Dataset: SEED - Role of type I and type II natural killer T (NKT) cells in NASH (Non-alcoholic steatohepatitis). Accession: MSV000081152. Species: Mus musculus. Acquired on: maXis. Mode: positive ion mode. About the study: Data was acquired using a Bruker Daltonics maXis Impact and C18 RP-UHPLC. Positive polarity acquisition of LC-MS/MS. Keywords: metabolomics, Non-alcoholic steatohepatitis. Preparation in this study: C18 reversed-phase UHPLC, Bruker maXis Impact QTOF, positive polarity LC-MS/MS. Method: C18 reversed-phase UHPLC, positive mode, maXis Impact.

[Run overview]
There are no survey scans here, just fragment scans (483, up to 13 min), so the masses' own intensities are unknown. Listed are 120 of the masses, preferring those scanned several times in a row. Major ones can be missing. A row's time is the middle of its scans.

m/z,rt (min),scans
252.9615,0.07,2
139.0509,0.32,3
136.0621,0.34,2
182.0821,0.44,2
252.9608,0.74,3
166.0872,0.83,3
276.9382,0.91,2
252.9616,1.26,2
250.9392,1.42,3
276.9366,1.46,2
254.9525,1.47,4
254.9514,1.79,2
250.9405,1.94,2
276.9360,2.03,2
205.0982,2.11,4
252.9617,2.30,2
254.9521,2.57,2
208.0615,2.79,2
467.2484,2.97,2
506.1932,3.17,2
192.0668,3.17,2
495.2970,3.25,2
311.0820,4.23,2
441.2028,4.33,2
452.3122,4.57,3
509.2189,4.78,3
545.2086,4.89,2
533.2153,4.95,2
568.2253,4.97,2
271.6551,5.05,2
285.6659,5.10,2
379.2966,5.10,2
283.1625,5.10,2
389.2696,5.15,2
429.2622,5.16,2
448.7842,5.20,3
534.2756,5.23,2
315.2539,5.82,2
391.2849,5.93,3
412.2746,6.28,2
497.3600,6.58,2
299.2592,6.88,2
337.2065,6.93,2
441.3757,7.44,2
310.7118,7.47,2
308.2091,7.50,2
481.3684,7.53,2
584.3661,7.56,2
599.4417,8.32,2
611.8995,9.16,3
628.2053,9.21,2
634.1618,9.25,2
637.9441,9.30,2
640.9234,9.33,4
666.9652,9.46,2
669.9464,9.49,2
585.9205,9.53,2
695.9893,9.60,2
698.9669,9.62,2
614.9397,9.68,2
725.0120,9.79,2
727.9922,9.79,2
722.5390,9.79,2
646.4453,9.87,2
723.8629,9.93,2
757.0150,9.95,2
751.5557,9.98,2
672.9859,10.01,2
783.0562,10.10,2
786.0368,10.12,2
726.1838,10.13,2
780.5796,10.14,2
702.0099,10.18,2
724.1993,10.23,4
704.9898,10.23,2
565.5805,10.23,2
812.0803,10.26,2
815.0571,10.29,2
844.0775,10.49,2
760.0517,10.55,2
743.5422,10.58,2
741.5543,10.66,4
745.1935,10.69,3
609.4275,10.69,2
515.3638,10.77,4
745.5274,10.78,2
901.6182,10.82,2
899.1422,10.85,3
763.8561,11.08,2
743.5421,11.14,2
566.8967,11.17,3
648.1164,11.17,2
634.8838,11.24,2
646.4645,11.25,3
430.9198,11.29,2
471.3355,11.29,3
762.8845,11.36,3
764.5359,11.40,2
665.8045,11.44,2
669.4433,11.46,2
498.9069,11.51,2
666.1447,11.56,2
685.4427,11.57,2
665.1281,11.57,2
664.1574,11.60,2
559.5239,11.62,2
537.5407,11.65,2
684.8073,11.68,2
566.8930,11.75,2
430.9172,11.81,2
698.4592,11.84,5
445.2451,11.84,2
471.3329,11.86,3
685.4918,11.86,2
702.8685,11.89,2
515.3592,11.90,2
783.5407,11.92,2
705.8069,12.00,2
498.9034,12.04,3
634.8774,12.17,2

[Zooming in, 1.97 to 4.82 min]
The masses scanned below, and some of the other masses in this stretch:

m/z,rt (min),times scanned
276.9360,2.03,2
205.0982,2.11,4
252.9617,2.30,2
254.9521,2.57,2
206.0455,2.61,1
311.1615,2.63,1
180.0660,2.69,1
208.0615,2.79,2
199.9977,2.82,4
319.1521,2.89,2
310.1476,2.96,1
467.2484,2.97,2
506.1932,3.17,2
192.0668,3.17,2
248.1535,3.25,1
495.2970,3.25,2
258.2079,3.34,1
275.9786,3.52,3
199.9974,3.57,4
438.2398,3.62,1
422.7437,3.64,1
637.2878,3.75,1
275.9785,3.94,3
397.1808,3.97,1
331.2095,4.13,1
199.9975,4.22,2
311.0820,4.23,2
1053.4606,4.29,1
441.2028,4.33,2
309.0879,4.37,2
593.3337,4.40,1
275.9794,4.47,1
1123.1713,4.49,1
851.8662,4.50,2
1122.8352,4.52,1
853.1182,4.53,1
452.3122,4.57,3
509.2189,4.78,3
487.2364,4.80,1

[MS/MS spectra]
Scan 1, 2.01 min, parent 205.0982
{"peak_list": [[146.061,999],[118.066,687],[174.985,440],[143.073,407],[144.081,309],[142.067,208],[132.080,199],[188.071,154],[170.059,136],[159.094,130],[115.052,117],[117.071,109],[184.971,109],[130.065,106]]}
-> Likely formula C11H12N2O2 ([M+H]+, ion C11H13N2O2+).
Candidates for C11H12N2O2 [M+H]+, with the chance of each: Tryptophan, NC(Cc1c[nH]c2ccccc12)C(=O)O, p=0.21; none of these, p=0.79
Peaks: 188.071 C11H10NO2+ (NH3 lost); 170.059 C11H8NO+ (H2O + NH3 lost); 159.094 C10H11N2+ (CH2O2 lost); 146.061 C9H8NO+ (C2H5NO lost); 144.081 C10H10N+ (CH3NO2 lost); 142.067 C10H8N+ (CH5NO2 lost); 132.080 C9H10N+ (C2H3NO2 lost); 130.065 C9H8N+ (C2H5NO2 lost); 118.066 C8H8N+ (C3H5NO2 lost); 117.071 C9H9+ (C2H4N2O2 lost)

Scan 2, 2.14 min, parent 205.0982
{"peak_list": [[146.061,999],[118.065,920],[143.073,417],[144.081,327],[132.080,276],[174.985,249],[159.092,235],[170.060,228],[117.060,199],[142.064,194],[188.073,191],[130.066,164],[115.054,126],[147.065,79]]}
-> Likely formula C11H12N2O2 ([M+H]+, ion C11H13N2O2+).
Candidates for C11H12N2O2 [M+H]+, with the chance of each: Tryptophan, NC(Cc1c[nH]c2ccccc12)C(=O)O, p=0.22; none of these, p=0.78
Peaks: 188.073 C11H10NO2+ (NH3 lost); 170.060 C11H8NO+ (H2O + NH3 lost); 159.092 C10H11N2+ (CH2O2 lost); 146.061 C9H8NO+ (C2H5NO lost); 144.081 C10H10N+ (CH3NO2 lost); 132.080 C9H10N+ (C2H3NO2 lost); 130.066 C9H8N+ (C2H5NO2 lost); 118.065 C8H8N+ (C3H5NO2 lost); 115.054 C9H7+ (C2H6N2O2 lost)

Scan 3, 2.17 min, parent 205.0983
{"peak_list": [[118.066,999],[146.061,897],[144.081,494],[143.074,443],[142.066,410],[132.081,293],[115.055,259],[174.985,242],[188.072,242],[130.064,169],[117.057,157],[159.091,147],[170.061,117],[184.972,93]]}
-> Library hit: Tryptophan; C11H12N2O2; [M+H]+; NC(Cc1c[nH]c2ccccc12)C(=O)O.
Peaks: 188.072 C11H10NO2+ (NH3 lost); 170.061 C11H8NO+ (H2O + NH3 lost); 159.091 C10H11N2+ tryptophan immonium; 146.061 C9H8NO+ (C2H5NO lost); 144.081 C10H10N+ (CH3NO2 lost); 142.066 C10H8N+ (CH5NO2 lost); 132.081 C9H10N+ (C2H3NO2 lost); 118.066 C8H8N+ (C3H5NO2 lost); 115.055 C9H7+ (C2H6N2O2 lost)

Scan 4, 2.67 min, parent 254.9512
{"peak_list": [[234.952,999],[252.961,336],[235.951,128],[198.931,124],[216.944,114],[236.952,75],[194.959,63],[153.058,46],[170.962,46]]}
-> Likely inorganic or metal-containing ion.

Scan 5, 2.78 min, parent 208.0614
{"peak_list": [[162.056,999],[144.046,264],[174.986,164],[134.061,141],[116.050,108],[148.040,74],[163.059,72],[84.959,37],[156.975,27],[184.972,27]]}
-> Likely formula C10H9NO4 ([M+H]+, ion C10H10NO4+). Likely class: Indoles and derivatives.
Candidates for C10H9NO4 [M+H]+, with the chance of each: 2-(7-hydroxy-2-oxo-1,3-dihydroindol-3-yl)acetic acid, O=C(O)CC1C(=O)Nc2c(O)cccc21, p=0.14; 2-(6-hydroxy-2-oxo-1,3-dihydroindol-3-yl)acetic acid, O=C(O)CC1C(=O)Nc2cc(O)ccc21, p=0.05; 2-(5-hydroxy-2-oxo-1,3-dihydroindol-3-yl)acetic acid, O=C(O)CC1C(=O)Nc2ccc(O)cc21 (in silico), p=0.03; none of these, p=0.78
Peaks: 162.056 C9H8NO2+ (CH2O2 lost); 148.040 C8H6NO2+ (C2H4O2 lost); 144.046 C9H6NO+ (CH2O2 + H2O lost); 134.061 C8H8NO+ (C2H2O3 lost); 116.050 C8H6N+ (C2H4O4 lost)

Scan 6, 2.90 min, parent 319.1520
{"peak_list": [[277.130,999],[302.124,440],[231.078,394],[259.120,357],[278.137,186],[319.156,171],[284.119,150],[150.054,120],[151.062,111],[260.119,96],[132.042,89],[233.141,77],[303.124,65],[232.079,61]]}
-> Best ion formula, uncertain: C14H19N6O3+.
Peaks: 319.156 precursor; 303.124 C13H15N6O3+ (CH4 lost); 302.124 C14H16N5O3+ (NH3 lost); 277.130 C13H17N4O3+ (CH2N2 lost); 259.120 C13H15N4O2+ (CH4N2O lost); 233.141 C12H17N4O+ (C2H2N2O2 lost); 231.078 C12H11N2O3+ (C2H8N4 lost); 151.062 C6H7N4O+ (C8H12N2O2 lost); 132.042 C3H6N3O3+ (C11H13N3 lost)

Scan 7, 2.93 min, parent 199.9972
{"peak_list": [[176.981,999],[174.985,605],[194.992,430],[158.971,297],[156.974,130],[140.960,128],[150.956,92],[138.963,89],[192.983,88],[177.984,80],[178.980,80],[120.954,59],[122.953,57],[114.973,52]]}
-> Likely inorganic or metal-containing ion.

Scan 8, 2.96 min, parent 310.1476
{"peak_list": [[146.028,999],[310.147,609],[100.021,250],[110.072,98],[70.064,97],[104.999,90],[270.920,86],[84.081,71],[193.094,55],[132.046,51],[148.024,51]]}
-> Best ion formula, uncertain: C16H24NO3S+. This scan alone may not settle the call.
Candidates for C16H23NO3S [M+H]+, with the chance of each: CCC(C)(C)c1ccc(OCC2NC(C(=O)O)CS2)cc1, p=0.21; Cc1ccc(C(C)(C)C)c(OCC2NC(C(=O)O)CS2)c1, p=0.04; none of these, p=0.75
Peaks: 310.147 precursor; 146.028 C5H8NO2S+ (C11H16O lost); 132.046 C8H6NO+ (C8H18O2S lost); 104.999 C3H5O2S+; 100.021 C4H6NS+; 84.081 C5H10N+; 70.064 C4H8N+

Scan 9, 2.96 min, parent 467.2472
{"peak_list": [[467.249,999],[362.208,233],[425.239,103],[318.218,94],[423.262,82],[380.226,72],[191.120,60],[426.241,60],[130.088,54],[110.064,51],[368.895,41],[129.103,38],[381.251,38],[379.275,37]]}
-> Best ion formula, uncertain: C22H35N4O7+.
Candidates for C22H34N4O7 [M+H]+, with the chance of each: CC(=O)NC(CCCCN=c1ccn(CCCCC(NC(C)=O)C(=O)O)c(C)c1O)C(=O)O, p=0.23; none of these, p=0.77
Peaks: 467.249 precursor; 425.239 C20H33N4O6+ (C2H2O lost); 423.262 C21H35N4O5+ (CO2 lost); 381.251 C19H33N4O4+ (C3H2O3 lost); 379.275 C20H35N4O3+ (C2O4 lost); 362.208 C19H28N3O4+ (C3H7NO3 lost); 318.218 C18H28N3O2+ (C4H7NO5 lost); 191.120 C11H15N2O+; 130.088 C6H12NO2+; 129.103 C6H13N2O+

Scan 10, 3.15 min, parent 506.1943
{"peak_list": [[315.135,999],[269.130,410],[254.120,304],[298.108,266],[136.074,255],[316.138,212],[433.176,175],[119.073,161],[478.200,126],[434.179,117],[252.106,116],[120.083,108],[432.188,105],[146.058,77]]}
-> Likely formula C27H27N3O7 ([M+H]+, ion C27H28N3O7+).
Peaks: 478.200 C26H28N3O6+ (CO lost); 433.176 C25H25N2O5+ (C2H3NO2 lost); 315.135 C17H19N2O4+ (C10H9NO3 lost); 298.108 C17H16NO4+; 269.130 C16H17N2O2+; 254.120 C16H16NO2+

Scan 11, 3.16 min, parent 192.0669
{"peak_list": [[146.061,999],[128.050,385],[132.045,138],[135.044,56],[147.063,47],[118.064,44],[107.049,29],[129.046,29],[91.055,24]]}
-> (2-oxo-2,3-dihydro-1H-indol-3-yl)acetic acid, C10H9NO3, [M+H]+, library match (level 2). SMILES O=C(O)CC1C(=O)Nc2ccccc21 Ambiguous: 2-oxo-1,2,3,4-tetrahydroquinoline-4-carboxylic acid (O=C1CC(C(=O)O)c2ccccc2N1) fits too.
Peaks: 146.061 C9H8NO+ (CH2O2 lost); 132.045 C8H6NO+ (C2H4O2 lost); 128.050 C9H6N+ (CH2O2 + H2O lost); 118.064 C8H8N+ (C2H2O3 lost); 91.055 C7H7+ (C3H3NO3 lost)

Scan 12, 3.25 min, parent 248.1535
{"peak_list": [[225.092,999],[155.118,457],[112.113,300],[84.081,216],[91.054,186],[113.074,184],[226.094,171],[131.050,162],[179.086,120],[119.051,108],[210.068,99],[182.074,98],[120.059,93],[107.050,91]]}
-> Small ions: 112.113 C7H14N+, 84.081 C5H10N+. Commonly read as 84.081 (lysine or pipecolate immonium), though other structures fit. No confident formula. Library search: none.

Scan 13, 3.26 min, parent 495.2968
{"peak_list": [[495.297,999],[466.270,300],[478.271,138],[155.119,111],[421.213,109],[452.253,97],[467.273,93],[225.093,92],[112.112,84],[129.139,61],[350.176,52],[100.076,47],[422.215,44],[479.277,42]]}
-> Likely formula C28H38N4O4 ([M+H]+, ion C28H39N4O4+).
Candidates for C28H38N4O4 [M+H]+, with the chance of each: O=C1CC2NCCCNCCCCN(CCCN1)C(=O)CCc1ccc(O)c(c1)Oc1ccc2cc1 (in silico), p=0.17; none of these, p=0.83
Peaks: 495.297 precursor; 478.271 C28H36N3O4+ (NH3 lost); 466.270 C27H36N3O4+ (CH3N lost); 452.253 C26H34N3O4+ (C2H5N lost); 421.213 C25H29N2O4+ (C3H10N2 lost); 350.176 C22H24NO3+ (C6H15N3O lost); 225.093 C15H13O2+; 155.119 C8H15N2O+; 129.139 C7H17N2+; 112.112 C7H14N+; 100.076 C5H10NO+

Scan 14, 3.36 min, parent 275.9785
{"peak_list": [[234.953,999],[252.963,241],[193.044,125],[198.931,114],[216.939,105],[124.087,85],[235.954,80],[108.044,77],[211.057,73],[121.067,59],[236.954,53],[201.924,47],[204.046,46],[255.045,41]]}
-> Likely inorganic or metal-containing ion.

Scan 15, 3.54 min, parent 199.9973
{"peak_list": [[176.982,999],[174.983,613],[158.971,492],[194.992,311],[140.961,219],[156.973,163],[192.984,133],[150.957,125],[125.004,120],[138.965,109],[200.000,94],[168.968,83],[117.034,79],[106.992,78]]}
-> Likely inorganic or metal-containing ion.

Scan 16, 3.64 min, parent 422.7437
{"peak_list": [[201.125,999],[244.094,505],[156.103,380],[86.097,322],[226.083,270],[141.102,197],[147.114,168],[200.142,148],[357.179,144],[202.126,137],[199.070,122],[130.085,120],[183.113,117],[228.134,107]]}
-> Small ions: 86.097 C5H12N+. Commonly read as 86.097 (leucine or isoleucine immonium), though other structures fit. No confident formula. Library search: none.

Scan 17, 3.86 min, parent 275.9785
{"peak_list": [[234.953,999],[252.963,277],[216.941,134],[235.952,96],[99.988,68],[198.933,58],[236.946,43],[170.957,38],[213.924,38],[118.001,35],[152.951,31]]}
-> Likely inorganic or metal-containing ion.

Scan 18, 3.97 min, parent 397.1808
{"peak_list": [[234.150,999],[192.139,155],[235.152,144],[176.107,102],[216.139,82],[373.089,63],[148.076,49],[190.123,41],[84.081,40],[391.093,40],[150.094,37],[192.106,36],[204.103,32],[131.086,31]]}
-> Best ion formula, uncertain: C19H29N2O5S+.
Peaks: 234.150 C14H20NO2+ (C5H9NO3S lost); 216.139 C14H18NO+ (C5H11NO4S lost); 192.139 C12H18NO+; 190.123 C12H16NO+; 176.107 C11H14NO+; 148.076 C9H10NO+

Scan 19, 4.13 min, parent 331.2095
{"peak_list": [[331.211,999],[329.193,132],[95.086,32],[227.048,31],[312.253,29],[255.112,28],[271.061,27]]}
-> Candidate ion formulas, none certain: C24H27O+ 0.13; C21H31OS+ 0.08. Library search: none.

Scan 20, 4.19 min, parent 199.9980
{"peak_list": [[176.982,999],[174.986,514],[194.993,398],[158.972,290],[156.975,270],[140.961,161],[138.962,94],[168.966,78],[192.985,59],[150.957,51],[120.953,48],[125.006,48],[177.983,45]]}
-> Likely inorganic or metal-containing ion.

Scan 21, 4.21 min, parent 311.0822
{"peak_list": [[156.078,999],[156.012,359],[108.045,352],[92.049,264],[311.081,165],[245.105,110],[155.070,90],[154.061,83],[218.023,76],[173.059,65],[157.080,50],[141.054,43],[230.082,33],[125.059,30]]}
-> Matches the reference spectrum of Sulfadimethoxine. Formula C12H14N4O4S, ion [M+H]+, structure COc1cc(NS(=O)(=O)c2ccc(N)cc2)nc(OC)n1. Could also be Sulfadoxine (COc1ncnc(NS(=O)(=O)c2ccc(N)cc2)c1OC).
Peaks: 311.081 precursor; 245.105 C12H13N4O2+ (H2O2S lost); 218.023 C6H8N3O4S+ (C6H7N lost); 156.078 C6H10N3O2+ (C6H5NO2S lost); 156.012 C6H6NO2S+ (C6H9N3O2 lost); 154.061 C6H8N3O2+ (C6H7NO2S lost); 125.059 C7H9O2+ (C5H6N4O2S lost); 108.045 C6H6NO+; 92.049 C6H6N+

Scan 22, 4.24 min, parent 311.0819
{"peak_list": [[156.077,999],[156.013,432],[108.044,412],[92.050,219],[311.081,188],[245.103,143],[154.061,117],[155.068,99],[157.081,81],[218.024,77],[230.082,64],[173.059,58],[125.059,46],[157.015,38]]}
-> Likely Sulfadimethoxine, COc1cc(NS(=O)(=O)c2ccc(N)cc2)nc(OC)n1 (C12H14N4O4S, [M+H]+). Likely class: Benzene and substituted derivatives.
Candidates for C12H14N4O4S [M+H]+, with the chance of each: Sulfadimethoxine, COc1cc(NS(=O)(=O)c2ccc(N)cc2)nc(OC)n1, p=0.79; sulphamoprine, COc1cc(OC)nc(NS(=O)(=O)c2ccc(N)cc2)n1, p=0.09; Sulfadoxine, COc1ncnc(NS(=O)(=O)c2ccc(N)cc2)c1OC, p=0.05; none of these, p=0.07
Peaks: 311.081 precursor; 245.103 C12H13N4O2+ (H2O2S lost); 218.024 C6H8N3O4S+ (C6H7N lost); 156.077 C6H10N3O2+ (C6H5NO2S lost); 156.013 C6H6NO2S+ (C6H9N3O2 lost); 154.061 C6H8N3O2+ (C6H7NO2S lost); 108.044 C6H6NO+; 92.050 C6H6N+

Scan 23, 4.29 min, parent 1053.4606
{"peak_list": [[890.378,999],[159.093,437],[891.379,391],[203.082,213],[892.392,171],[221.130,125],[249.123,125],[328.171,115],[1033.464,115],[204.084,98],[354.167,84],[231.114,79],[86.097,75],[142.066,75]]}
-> Small ions: 142.066 C10H8N+, 86.097 C5H12N+. No confident formula. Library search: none.

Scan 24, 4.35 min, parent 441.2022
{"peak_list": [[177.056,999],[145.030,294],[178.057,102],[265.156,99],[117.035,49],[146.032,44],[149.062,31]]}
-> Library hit: Diferuloyl putrescine; C24H28N2O6; [M+H]+; C(CCCNC(=O)C=Cc1ccc(O)c(OC)c1)NC(=O)C=Cc1ccc(O)c(OC)c1.
Peaks: 265.156 C14H21N2O3+ (C10H8O3 lost); 177.056 C10H9O3+ feruloyl acylium; 145.030 C9H5O2+; 117.035 C8H5O+

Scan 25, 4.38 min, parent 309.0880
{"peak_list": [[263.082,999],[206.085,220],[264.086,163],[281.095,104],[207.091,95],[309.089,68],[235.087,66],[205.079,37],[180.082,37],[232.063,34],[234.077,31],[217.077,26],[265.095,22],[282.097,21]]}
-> Likely Flazin, O=C(O)c1cc2c([nH]c3ccccc32)c(-c2ccc(CO)o2)n1 (C17H12N2O4, [M+H]+).
Candidates for C17H12N2O4 [M+H]+, with the chance of each: Flazin, O=C(O)c1cc2c([nH]c3ccccc32)c(-c2ccc(CO)o2)n1, p=0.81; none of these, p=0.19
Peaks: 309.089 precursor; 281.095 C16H13N2O3+ (CO lost); 263.082 C16H11N2O2+ (CH2O2 lost); 235.087 C15H11N2O+ (C2H2O3 lost)

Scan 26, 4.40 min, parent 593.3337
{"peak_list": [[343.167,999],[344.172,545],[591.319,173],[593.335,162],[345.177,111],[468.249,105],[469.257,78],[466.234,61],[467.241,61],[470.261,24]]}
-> Likely formula C33H44N4O6 ([M+H]+, ion C33H45N4O6+).
Candidates for C33H44N4O6 [M+H]+, with the chance of each: CCC1=C(C)C(=O)NC1CC1=NC(=Cc2[nH]c(CC3NC(=O)C(CC)C3C)c(C)c2CCC(=O)O)C(CCC(=O)O)=C1C (in silico), p=0.12; CCC=C(C)C(Cc1[nH]c(C=C2N=C(CC3NC(=O)C(C)=C3CC)C(C)=C2CCC(=O)O)c(CCC(=O)O)c1C)NC=O, p=0.04; none of these, p=0.84
Peaks: 593.335 precursor; 469.257 C28H37O6+ (C5H8N4 lost); 468.249 C26H34N3O5+ (C7H11NO lost); 467.241 C28H35O6+ (C5H10N4 lost); 466.234 C26H32N3O5+ (C7H13NO lost); 343.167 C19H23N2O4+

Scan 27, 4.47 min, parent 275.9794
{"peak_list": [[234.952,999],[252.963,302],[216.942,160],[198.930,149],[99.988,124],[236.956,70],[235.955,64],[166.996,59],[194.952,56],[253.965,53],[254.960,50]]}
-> Likely inorganic or metal-containing ion.

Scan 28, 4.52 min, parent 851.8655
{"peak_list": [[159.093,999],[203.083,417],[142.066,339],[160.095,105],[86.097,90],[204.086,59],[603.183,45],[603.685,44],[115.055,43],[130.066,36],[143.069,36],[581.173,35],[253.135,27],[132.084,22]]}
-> Small ions: 142.066 C10H8N+, 86.097 C5H12N+. No confident formula. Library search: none.

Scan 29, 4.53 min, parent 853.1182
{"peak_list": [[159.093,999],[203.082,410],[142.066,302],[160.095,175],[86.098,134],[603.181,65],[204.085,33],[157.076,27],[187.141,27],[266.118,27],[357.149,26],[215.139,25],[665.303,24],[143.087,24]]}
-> Small ions: 142.066 C10H8N+, 86.098 C5H12N+. No confident formula. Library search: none.

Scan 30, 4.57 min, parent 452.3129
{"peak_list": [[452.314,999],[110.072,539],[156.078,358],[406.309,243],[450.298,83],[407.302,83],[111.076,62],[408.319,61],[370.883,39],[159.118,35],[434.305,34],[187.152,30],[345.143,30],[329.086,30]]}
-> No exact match. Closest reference: FA 18:2 amide of histidine ([M+H]+ 418.3064), shifted by +34.0055 (+H2O2). (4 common, 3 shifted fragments) Ion C24H42N3O5+, neutral C24H41N3O5. Most simply two hydroxyls across a double bond, position undetermined. The formula is firmer than the structure.
Peaks: 452.314 precursor; 434.305 C24H40N3O4+ (H2O lost); 406.309 C23H40N3O3+ (CH2O2 lost); 156.078 C6H10N3O2+; 110.072 C5H8N3+

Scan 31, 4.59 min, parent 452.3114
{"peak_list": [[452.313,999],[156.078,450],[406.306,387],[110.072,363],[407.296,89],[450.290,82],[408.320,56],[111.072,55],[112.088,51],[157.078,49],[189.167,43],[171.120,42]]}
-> Likely formula C24H41N3O5 ([M+H]+, ion C24H42N3O5+).
Candidates for C24H41N3O5 [M+H]+, with the chance of each: O=C(O)CCCCCCCCCCCCCCCCC(=O)NC(Cc1cnc[nH]1)C(=O)O (in silico), p=0.12; O=C(CCCCCCCC1OC1CCCCCCCCO)NC(Cc1cnc[nH]1)C(=O)O (in silico), p=0.04; none of these, p=0.84
Peaks: 452.313 precursor; 406.306 C23H40N3O3+ (CH2O2 lost); 157.078 C10H9N2+; 156.078 C6H10N3O2+; 112.088 C5H10N3+; 110.072 C5H8N3+

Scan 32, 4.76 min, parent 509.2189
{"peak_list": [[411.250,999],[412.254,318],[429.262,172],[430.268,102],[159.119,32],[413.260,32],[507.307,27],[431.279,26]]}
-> Likely formula C24H38O8S ([M+Na]+, ion C24H38NaO8S+).
Candidates for C24H38O8S [M+Na]+, with the chance of each: CC(CCC(=O)O)C1CCC2C3C(O)CC4CC(OS(=O)(=O)O)CCC4(C)C3CC(=O)C12C (in silico), p=0.13; CC(CCC(=O)O)C1CCC2C3C(OS(=O)(=O)O)CC4CC(=O)CCC4(C)C3CC(O)C12C, p=0.13; CC(CCC(=O)O)C1CCC2C3C(=O)CC4CC(O)CCC4(C)C3CC(OS(=O)(=O)O)C12C (in silico), p=0.03; none of these, p=0.71
Peaks: 429.262 C24H38NaO5+ (SO3 lost); 411.250 C24H36NaO4+ (H2O4S lost)

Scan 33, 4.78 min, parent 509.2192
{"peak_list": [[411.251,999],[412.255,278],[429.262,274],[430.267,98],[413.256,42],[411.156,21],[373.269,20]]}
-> Likely formula C24H38O8S ([M+Na]+, ion C24H38NaO8S+).
Candidates for C24H38O8S [M+Na]+, with the chance of each: CC(CCC(=O)O)C1CCC2C3C(O)CC4CC(OS(=O)(=O)O)CCC4(C)C3CC(=O)C12C (in silico), p=0.13; CC(CCC(=O)O)C1CCC2C3C(OS(=O)(=O)O)CC4CC(=O)CCC4(C)C3CC(O)C12C, p=0.13; CC(CCC(=O)O)C1CCC2C3C(=O)CC4CC(O)CCC4(C)C3CC(OS(=O)(=O)O)C12C (in silico), p=0.03; none of these, p=0.71
Peaks: 429.262 C24H38NaO5+ (SO3 lost); 411.251 C24H36NaO4+ (H2O4S lost)

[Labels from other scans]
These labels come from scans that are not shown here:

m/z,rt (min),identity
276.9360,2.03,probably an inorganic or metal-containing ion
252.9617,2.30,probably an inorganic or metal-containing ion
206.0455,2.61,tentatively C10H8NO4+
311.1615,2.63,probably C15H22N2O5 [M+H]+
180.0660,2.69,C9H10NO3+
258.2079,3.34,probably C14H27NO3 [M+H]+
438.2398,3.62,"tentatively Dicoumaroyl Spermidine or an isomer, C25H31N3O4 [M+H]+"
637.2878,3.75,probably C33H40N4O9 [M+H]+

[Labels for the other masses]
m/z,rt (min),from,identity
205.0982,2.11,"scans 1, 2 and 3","putatively Tryptophan, C11H12N2O2 [M+H]+"
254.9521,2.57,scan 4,probably an inorganic or metal-containing ion
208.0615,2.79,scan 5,probably C10H9NO4 [M+H]+
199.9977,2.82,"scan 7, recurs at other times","probably an inorganic or metal-containing ion (perhaps background, or a peak's tail)"
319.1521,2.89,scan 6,tentatively C14H19N6O3+
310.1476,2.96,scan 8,tentatively C16H24NO3S+
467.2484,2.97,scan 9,tentatively C22H35N4O7+
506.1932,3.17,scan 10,probably C27H27N3O7 [M+H]+
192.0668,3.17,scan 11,"putatively (2-oxo-2,3-dihydro-1H-indol-3-yl)acetic acid or an isomer, C10H9NO3 [M+H]+"
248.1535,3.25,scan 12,no label
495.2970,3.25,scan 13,probably C28H38N4O4 [M+H]+
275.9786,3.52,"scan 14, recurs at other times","probably an inorganic or metal-containing ion (perhaps background, or a peak's tail)"
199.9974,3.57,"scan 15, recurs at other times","probably an inorganic or metal-containing ion (perhaps background, or a peak's tail)"
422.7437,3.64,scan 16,no label
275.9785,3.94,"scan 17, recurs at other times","probably an inorganic or metal-containing ion (perhaps background, or a peak's tail)"
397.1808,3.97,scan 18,tentatively C19H29N2O5S+
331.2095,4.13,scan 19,no label
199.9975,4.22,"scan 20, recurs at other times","probably an inorganic or metal-containing ion (perhaps background, or a peak's tail)"
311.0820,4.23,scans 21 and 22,"putatively Sulfadimethoxine or an isomer, C12H14N4O4S [M+H]+, often an added standard"
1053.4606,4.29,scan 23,no label
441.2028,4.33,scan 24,"putatively Diferuloyl putrescine, C24H28N2O6 [M+H]+"
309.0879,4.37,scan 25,"likely Flazin, C17H12N2O4 [M+H]+"
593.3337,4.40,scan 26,probably C33H44N4O6 [M+H]+
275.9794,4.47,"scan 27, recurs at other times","probably an inorganic or metal-containing ion (perhaps background, or a peak's tail)"
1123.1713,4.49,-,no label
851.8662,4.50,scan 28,no label
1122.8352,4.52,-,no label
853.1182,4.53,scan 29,no label
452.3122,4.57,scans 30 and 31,probably C24H41N3O5 [M+H]+
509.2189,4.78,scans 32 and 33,probably C24H38O8S [M+Na]+
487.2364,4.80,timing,probably [M+H]+ of the molecule that gives 509.2189 (C24H38O8S)

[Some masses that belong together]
- At 4.78 min, 2 masses probably come from one molecule, C24H38O8S: 509.2189 [M+Na]+ and 487.2364 [M+H]+.